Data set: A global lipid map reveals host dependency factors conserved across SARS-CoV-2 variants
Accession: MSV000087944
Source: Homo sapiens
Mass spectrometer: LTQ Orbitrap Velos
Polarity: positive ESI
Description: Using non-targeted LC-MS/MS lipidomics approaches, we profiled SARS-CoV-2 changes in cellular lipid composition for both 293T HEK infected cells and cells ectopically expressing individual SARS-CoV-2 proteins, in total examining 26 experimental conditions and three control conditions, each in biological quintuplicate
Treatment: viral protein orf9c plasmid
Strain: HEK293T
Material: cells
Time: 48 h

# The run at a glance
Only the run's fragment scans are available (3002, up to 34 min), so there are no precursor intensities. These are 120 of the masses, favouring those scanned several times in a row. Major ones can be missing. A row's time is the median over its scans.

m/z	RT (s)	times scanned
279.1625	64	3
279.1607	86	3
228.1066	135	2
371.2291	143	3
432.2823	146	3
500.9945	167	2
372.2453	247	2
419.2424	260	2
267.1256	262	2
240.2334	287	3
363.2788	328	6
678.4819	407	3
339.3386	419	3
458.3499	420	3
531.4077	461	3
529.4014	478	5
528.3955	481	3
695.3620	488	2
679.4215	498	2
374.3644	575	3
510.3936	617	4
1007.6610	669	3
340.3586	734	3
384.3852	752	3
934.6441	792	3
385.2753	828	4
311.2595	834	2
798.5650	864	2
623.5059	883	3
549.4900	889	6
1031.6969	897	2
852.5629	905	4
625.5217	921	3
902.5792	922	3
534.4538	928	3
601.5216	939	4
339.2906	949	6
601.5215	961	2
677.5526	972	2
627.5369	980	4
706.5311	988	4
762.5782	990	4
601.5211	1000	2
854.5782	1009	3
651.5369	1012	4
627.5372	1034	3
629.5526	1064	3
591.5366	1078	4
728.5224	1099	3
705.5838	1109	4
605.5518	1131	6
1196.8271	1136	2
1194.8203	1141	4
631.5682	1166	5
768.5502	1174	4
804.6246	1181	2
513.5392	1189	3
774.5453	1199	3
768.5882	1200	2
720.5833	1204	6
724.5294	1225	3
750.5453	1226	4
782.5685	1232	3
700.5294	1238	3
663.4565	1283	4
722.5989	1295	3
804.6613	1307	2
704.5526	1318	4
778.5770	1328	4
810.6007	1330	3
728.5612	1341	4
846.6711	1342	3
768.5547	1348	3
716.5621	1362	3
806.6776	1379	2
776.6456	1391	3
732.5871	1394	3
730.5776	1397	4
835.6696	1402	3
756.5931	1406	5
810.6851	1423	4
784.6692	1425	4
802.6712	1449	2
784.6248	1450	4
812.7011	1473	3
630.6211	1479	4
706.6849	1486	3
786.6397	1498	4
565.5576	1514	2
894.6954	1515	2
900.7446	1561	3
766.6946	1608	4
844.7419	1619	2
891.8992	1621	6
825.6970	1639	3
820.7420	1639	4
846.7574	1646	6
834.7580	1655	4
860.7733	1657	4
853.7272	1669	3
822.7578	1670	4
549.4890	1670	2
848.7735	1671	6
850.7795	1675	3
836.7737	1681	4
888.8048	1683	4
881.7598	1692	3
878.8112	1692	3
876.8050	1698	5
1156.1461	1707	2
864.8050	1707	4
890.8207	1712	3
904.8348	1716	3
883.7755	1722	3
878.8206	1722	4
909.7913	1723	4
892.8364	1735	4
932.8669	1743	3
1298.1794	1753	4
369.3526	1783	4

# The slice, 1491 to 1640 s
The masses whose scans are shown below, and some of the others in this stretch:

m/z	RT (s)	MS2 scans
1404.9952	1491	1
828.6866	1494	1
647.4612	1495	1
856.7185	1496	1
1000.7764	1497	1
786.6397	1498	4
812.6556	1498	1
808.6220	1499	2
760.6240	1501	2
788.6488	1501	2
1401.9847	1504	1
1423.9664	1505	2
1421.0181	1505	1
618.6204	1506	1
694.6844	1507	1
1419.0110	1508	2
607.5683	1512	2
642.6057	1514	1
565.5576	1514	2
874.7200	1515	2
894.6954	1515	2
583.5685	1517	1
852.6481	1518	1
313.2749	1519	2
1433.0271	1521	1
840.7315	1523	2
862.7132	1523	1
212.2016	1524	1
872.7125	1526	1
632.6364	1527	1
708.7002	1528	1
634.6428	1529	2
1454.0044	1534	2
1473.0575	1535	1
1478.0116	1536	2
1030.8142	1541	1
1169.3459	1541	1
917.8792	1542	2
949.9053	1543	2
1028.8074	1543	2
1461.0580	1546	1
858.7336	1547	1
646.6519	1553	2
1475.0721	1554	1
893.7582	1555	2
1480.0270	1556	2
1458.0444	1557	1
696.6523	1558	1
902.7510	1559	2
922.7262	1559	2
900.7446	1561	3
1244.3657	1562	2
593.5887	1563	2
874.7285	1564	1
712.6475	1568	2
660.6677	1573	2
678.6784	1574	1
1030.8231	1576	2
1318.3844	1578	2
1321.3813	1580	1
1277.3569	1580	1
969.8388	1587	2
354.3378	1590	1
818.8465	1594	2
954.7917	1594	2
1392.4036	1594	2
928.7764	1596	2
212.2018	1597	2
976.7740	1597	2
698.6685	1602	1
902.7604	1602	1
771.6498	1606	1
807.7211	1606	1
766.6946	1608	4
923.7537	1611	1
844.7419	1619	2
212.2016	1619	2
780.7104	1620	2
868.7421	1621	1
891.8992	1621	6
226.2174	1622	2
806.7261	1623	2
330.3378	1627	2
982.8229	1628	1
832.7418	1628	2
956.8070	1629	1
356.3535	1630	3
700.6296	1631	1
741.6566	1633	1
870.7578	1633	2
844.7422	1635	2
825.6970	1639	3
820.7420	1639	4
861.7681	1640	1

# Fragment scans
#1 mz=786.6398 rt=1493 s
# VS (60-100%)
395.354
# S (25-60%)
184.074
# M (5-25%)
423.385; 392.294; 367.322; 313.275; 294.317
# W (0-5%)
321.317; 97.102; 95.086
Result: A weak lead: PE O-40:2, C45H88NO7P, [M+H]+. Estimated probability 0.55.
Assigned peaks:
m/z 423.385 C27H51O3+
m/z 395.354 C25H47O3+
m/z 392.294 C20H43NO4P+
m/z 367.322 C23H43O3+
m/z 321.317 C22H41O+
m/z 313.275 C19H37O3+
m/z 294.317 C20H40N+
m/z 184.074 C5H15NO4P+
m/z 97.102 C7H13+
m/z 95.086 C7H11+

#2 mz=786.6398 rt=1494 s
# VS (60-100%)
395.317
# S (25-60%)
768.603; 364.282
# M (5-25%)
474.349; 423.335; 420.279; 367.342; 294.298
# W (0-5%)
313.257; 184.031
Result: Ion formula probably C45H89NO7P+. This scan alone may not settle the call. Estimated probability 0.75.
Assigned peaks:
m/z 423.335 C25H45NO4+•
m/z 420.279 C25H41O3P+•
m/z 395.317 C24H43O4+

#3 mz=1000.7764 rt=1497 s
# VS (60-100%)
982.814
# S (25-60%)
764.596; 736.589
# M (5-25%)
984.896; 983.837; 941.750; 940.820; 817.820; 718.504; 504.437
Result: Ion formula probably C60H107NO8P+. This scan alone may not settle the call.

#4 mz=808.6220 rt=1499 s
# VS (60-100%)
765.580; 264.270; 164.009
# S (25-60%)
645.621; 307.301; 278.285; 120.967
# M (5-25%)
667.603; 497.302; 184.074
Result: Appears at about the same time as scan 1, and together they fit one molecule, C45H88NO7P, as [M+H]+ there and [M+Na]+ here. So this ion is probably C45H88NNaO7P+.
Assigned peaks:
m/z 765.580 C43H83NaO7P+ loss of C2H5N
m/z 667.603 C43H80NaO3+
m/z 497.302 C25H47NaO6P+
m/z 307.301 C21H39O+
m/z 278.285 C19H36N+
m/z 264.270 C18H34N+
m/z 164.009 C2H8NNaO4P+

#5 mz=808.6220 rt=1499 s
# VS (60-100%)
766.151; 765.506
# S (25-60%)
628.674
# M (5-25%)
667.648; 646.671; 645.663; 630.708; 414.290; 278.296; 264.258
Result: Comes out with scan 1, and the two masses fit one molecule, C45H88NO7P, as [M+H]+ there and [M+Na]+ here. From this scan alone: Ion formula probably C47H87NO7P+. This scan alone may not settle the call. Some main peaks are unassigned, so the spectrum may be mixed.

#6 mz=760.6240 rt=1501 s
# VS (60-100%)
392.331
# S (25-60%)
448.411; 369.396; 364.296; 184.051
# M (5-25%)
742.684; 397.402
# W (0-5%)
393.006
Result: Ion formula probably C43H87NO7P+. This scan alone may not settle the call.

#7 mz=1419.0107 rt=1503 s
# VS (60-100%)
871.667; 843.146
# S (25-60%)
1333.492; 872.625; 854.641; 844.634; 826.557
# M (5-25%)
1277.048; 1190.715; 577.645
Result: Ion formula probably C77H146NO17P2+. Some main peaks are unassigned, so the spectrum may be mixed.

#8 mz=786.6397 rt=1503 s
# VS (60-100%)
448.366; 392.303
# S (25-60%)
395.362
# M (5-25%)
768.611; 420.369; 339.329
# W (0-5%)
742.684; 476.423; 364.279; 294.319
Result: Ion formula probably C45H89NO7P+.

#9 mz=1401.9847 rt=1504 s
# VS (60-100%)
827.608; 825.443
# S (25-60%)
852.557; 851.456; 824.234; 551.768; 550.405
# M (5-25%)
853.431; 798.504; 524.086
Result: Ion formula probably C77H143O17P2+. Another ion of the same compound would help confirm this. Some main peaks are unassigned, so the spectrum may be mixed.

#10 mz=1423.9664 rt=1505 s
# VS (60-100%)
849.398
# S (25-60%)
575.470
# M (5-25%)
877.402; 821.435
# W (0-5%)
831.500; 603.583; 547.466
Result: Ion formula probably C77H142NaO17P2+. This scan alone may not settle the call. Some main peaks are unassigned, so the spectrum may be mixed.

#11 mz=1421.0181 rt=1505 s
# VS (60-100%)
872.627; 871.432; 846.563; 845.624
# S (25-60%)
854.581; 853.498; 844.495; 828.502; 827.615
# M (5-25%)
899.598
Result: Ion formula probably C77H146NO17P2+. The selected precursor is its M+2 isotope peak.

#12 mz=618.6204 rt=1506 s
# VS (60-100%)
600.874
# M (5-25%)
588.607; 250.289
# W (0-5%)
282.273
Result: Ion formula probably C41H80NO2+. This scan alone may not settle the call. Some main peaks are unassigned, so the spectrum may be mixed.

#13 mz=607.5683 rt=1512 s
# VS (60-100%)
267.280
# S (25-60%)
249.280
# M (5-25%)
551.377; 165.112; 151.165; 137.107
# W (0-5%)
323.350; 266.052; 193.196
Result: The ion is C39H75O4+. This scan alone may not settle the call. Some main peaks are unassigned, so the spectrum may be mixed.

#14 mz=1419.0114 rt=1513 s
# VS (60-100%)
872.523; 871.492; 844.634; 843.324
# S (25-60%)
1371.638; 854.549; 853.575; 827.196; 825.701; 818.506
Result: Ion formula probably C77H146NO17P2+. Some main peaks are unassigned, so the spectrum may be mixed.

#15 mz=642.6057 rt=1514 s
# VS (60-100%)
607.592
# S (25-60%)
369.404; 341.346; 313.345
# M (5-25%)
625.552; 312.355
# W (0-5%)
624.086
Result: Probably Cer 39:0;O4, C39H79NO5, as [M+H]+.

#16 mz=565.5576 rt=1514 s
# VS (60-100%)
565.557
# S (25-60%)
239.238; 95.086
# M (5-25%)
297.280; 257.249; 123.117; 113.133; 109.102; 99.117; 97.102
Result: Tentative formulas, best first: C37H73O3+, score 0.81. Top candidate: [M+H]+ of C37H72O3. Under C37H73O3+: assigned product ions: 297.280 C19H37O2+, 257.249 C16H33O2+, 239.238 C16H31O+, 123.117 C9H15+, 113.133 C8H17+, 109.102 C8H13+, 99.117 C7H15+, 97.102 C7H13+, 95.086 C7H11+.

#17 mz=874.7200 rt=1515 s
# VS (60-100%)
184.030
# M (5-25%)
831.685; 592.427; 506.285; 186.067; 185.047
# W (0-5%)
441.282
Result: Ion formula probably C50H99NO8P+. The selected precursor is its M+2 isotope peak. Estimated probability 0.67.

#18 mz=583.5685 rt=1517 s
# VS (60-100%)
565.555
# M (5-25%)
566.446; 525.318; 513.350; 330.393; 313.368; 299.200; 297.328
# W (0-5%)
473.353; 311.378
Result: Ion formula probably C37H75O4+.

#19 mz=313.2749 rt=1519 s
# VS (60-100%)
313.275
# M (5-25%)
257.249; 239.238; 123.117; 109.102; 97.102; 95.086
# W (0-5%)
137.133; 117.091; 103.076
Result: A weak lead: MG 16:0, C19H38O4, [M+H-H2O]+. Estimated probability 0.63.
Assigned peaks:
m/z 313.275 precursor
m/z 257.249 C16H33O2+ loss of C3H4O
m/z 239.238 C16H31O+ loss of C3H6O2
m/z 137.133 C10H17+
m/z 123.117 C9H15+
m/z 117.091 C6H13O2+
m/z 109.102 C8H13+
m/z 103.076 C5H11O2+
m/z 97.102 C7H13+
m/z 95.086 C7H11+

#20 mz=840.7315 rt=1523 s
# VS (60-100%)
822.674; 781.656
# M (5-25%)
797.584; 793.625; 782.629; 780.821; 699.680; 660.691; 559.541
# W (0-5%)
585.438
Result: Ion formula probably C50H98NO8+.

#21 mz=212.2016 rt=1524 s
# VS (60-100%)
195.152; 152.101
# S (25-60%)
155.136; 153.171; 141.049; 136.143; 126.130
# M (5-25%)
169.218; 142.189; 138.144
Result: Ion formula probably C13H26NO+. Some main peaks are unassigned, so the spectrum may be mixed.

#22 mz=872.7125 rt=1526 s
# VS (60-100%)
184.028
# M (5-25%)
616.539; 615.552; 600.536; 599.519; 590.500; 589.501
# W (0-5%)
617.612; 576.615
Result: The ion is C50H99NO8P+. This scan alone may not settle the call.

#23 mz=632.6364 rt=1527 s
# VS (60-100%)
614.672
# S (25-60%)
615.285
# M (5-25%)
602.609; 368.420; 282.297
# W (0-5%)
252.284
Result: The ion is C42H82NO2+. This scan alone may not settle the call. Some main peaks are unassigned, so the spectrum may be mixed.

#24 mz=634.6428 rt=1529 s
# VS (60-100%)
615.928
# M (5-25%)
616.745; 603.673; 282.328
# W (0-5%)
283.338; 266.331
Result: Ion formula probably C42H82NO2+. The selected precursor is its M+2 isotope peak.

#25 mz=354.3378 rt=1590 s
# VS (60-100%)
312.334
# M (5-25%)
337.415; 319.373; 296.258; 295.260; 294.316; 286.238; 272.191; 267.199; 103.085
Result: Ion formula probably C22H44NO2+. Some main peaks are unassigned, so the spectrum may be mixed.

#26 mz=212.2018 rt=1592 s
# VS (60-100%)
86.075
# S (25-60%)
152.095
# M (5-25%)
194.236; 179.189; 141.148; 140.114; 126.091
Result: Ion formula probably C13H26NO+. This scan alone may not settle the call. Some main peaks are unassigned, so the spectrum may be mixed.

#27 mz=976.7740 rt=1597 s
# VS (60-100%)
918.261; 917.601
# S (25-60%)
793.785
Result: Ion formula probably C56H108NNaO8P+. This scan alone may not settle the call. Some main peaks are unassigned, so the spectrum may be mixed.

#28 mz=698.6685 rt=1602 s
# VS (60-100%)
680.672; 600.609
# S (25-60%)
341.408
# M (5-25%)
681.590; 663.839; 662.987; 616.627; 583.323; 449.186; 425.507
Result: Ion formula probably C43H88NO5+.

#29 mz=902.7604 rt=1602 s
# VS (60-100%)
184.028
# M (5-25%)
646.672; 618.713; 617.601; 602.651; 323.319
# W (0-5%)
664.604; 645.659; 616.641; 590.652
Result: Ion formula probably C52H105NO8P+. Estimated probability 0.57.
Assigned peaks:
m/z 664.604 C38H83NO5P+
m/z 645.659 C44H85O2+
m/z 617.601 C38H82O3P+
m/z 616.641 C42H82NO+
m/z 184.028 C8H9O3P+•

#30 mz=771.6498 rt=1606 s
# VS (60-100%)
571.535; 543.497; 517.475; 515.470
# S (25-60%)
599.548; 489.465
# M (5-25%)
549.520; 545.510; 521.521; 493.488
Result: Ion formula probably C47H88NaO6+. Another ion of the same compound would help confirm this.

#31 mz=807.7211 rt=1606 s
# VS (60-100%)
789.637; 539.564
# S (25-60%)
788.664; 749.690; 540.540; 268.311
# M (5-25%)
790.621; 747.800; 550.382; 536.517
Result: Ion formula probably C49H95N2O6+. Another ion of the same compound would help confirm this.

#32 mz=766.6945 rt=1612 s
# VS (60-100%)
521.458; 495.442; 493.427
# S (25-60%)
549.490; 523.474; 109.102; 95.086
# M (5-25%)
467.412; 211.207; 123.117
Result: Lipid: TG 44:1 (C47H88O6, [M+NH4]+).
Assigned peaks:
m/z 549.490 C35H65O4+
m/z 523.474 C33H63O4+
m/z 521.458 C33H61O4+
m/z 495.442 C31H59O4+
m/z 493.427 C31H57O4+
m/z 467.412 C29H55O4+
m/z 211.207 C14H27O+
m/z 123.117 C9H15+
m/z 109.102 C8H13+
m/z 95.086 C7H11+

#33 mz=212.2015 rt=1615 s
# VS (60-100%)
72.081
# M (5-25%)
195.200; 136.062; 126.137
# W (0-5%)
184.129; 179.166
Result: Ion formula probably C13H26NO+. Estimated probability 0.84.
Assigned peaks:
m/z 72.081 C4H10N+

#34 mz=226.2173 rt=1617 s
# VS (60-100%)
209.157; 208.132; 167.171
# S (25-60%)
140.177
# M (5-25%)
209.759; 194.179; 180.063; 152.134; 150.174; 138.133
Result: Ion formula probably C14H28NO+. This scan alone may not settle the call. Some main peaks are unassigned, so the spectrum may be mixed.

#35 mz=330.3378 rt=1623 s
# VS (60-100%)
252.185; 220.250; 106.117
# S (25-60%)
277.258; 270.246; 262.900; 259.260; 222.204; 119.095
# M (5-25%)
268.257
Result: Ion formula probably C20H44NO2+. Some main peaks are unassigned, so the spectrum may be mixed.

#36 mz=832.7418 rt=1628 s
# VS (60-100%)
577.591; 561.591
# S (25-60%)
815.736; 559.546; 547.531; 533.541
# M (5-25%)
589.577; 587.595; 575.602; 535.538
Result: Ion formula probably C52H98NO6+.

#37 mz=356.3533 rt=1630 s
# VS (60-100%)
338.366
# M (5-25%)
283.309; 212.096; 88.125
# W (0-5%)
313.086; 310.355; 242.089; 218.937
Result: Ion formula probably C22H46NO2+. Some main peaks are unassigned, so the spectrum may be mixed.

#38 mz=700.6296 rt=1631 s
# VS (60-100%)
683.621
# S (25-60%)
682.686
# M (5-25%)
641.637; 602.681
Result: Ion formula probably C42H86NO4S+. This scan alone may not settle the call.

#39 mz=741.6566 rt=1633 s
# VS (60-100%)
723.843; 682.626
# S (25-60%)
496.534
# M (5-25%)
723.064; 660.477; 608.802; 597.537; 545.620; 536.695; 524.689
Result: Ion formula probably C44H89N2O4S+. Another ion of the same compound would help confirm this.

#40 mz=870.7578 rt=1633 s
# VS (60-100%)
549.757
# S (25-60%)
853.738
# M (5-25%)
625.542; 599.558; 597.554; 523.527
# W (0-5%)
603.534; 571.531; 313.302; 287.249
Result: Ion formula probably C55H100NO6+. Some main peaks are unassigned, so the spectrum may be mixed.

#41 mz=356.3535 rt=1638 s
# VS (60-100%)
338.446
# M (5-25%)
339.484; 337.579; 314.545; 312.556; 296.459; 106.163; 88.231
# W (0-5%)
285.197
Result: The ion is C22H46NO2+. This scan alone may not settle the call. Some main peaks are unassigned, so the spectrum may be mixed.

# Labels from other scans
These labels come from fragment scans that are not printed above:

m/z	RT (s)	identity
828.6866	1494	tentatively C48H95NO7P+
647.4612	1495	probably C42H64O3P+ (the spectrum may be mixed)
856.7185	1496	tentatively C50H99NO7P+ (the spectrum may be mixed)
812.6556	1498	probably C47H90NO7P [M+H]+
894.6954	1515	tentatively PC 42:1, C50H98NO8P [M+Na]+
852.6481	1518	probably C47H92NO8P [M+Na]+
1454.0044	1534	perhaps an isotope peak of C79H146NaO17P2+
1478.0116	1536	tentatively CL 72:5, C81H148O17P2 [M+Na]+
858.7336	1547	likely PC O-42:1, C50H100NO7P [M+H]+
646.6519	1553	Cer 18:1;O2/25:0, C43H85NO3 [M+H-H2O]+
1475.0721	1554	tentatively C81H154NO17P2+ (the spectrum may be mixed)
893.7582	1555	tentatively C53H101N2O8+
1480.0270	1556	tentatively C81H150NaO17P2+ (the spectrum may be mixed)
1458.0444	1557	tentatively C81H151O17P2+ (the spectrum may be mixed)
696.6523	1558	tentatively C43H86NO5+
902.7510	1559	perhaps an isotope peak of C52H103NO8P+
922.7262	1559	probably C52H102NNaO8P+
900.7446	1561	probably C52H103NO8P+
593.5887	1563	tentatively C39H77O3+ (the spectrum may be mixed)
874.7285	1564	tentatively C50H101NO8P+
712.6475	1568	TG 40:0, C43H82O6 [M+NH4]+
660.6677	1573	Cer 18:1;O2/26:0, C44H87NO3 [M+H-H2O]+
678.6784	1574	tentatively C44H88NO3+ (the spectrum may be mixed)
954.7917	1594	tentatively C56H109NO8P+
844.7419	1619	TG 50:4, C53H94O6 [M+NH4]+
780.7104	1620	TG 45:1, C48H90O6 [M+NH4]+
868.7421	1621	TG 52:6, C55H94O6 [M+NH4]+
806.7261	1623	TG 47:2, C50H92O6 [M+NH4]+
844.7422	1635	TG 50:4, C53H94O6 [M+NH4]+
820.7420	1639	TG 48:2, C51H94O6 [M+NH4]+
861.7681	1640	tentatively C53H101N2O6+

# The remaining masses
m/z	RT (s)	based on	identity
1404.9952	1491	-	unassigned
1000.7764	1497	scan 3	tentatively C60H107NO8P+
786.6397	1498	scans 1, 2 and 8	tentatively PE O-40:2, C45H88NO7P [M+H]+
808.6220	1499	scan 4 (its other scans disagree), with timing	probably [M+Na]+ of the molecule that gives 786.6397 (tentatively PE O-40:2)
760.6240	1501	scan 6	tentatively C43H87NO7P+
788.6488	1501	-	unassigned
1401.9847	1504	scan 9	tentatively C77H143O17P2+ (the spectrum may be mixed)
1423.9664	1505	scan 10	tentatively C77H142NaO17P2+ (the spectrum may be mixed)
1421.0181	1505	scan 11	perhaps an isotope peak of C77H146NO17P2+
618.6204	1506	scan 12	tentatively C41H80NO2+ (the spectrum may be mixed)
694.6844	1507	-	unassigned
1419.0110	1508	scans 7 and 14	tentatively C77H146NO17P2+ (the spectrum may be mixed)
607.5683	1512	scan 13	probably C39H75O4+ (the spectrum may be mixed)
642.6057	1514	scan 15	likely Cer 39:0;O4, C39H79NO5 [M+H]+
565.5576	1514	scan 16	unassigned
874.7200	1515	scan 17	perhaps an isotope peak of C50H99NO8P+
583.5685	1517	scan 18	tentatively C37H75O4+
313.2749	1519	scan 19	tentatively MG 16:0, C19H38O4 [M+H-H2O]+
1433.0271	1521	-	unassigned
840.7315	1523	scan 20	tentatively C50H98NO8+
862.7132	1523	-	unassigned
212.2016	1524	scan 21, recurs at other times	tentatively C13H26NO+ (the spectrum may be mixed) (perhaps background, or a peak's tail)
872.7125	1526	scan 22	probably C50H99NO8P+
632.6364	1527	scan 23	probably C42H82NO2+ (the spectrum may be mixed)
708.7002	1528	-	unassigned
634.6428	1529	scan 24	perhaps an isotope peak of C42H82NO2+
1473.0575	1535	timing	probably [M+NH4]+ of the molecule that gives 1478.0116 (tentatively CL 72:5)
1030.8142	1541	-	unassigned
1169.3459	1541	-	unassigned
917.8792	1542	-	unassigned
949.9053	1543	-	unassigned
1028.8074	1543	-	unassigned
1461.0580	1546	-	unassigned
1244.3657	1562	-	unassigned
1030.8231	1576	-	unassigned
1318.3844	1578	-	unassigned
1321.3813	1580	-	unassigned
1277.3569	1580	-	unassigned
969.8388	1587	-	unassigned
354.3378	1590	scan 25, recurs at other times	tentatively C22H44NO2+ (the spectrum may be mixed) (perhaps background, or a peak's tail)
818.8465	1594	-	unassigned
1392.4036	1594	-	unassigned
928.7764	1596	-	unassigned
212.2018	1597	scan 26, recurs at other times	tentatively C13H26NO+ (the spectrum may be mixed) (perhaps background, or a peak's tail)
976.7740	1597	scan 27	tentatively C56H108NNaO8P+ (the spectrum may be mixed)
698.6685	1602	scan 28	tentatively C43H88NO5+
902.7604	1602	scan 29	tentatively C52H105NO8P+
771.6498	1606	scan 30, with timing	probably [M+Na]+ of the molecule that gives 766.6946 (TG 44:1)
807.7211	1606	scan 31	tentatively C49H95N2O6+
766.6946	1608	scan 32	TG 44:1, C47H88O6 [M+NH4]+
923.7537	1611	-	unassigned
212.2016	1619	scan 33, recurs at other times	tentatively C13H26NO+ (perhaps background, or a peak's tail)
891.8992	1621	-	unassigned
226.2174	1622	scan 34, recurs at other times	tentatively C14H28NO+ (the spectrum may be mixed) (perhaps background, or a peak's tail)
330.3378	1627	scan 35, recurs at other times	tentatively C20H44NO2+ (the spectrum may be mixed) (perhaps background, or a peak's tail)
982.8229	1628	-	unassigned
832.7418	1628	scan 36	tentatively C52H98NO6+
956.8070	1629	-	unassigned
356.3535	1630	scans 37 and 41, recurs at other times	tentatively C22H46NO2+ (the spectrum may be mixed) (perhaps background, or a peak's tail)
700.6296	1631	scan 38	tentatively C42H86NO4S+
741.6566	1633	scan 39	tentatively C44H89N2O4S+
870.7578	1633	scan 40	tentatively C55H100NO6+ (the spectrum may be mixed)
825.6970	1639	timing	probably [M+Na]+ of the molecule that gives 820.7420 (TG 48:2)

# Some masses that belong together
- At 1498 s, 2 masses probably come from one molecule, tentatively PE O-40:2 (C45H88NO7P): 786.6397 [M+H]+ and 808.6220 [M+Na]+.
- At 1536 s, 2 masses probably come from one molecule, tentatively CL 72:5 (C81H148O17P2): 1478.0116 [M+Na]+ and 1473.0575 [M+NH4]+.
- At 1608 s, 2 masses probably come from one molecule, TG 44:1 (C47H88O6): 766.6946 [M+NH4]+ and 771.6498 [M+Na]+.
- At 1639 s, 2 masses probably come from one molecule, TG 48:2 (C51H94O6): 820.7420 [M+NH4]+ and 825.6970 [M+Na]+.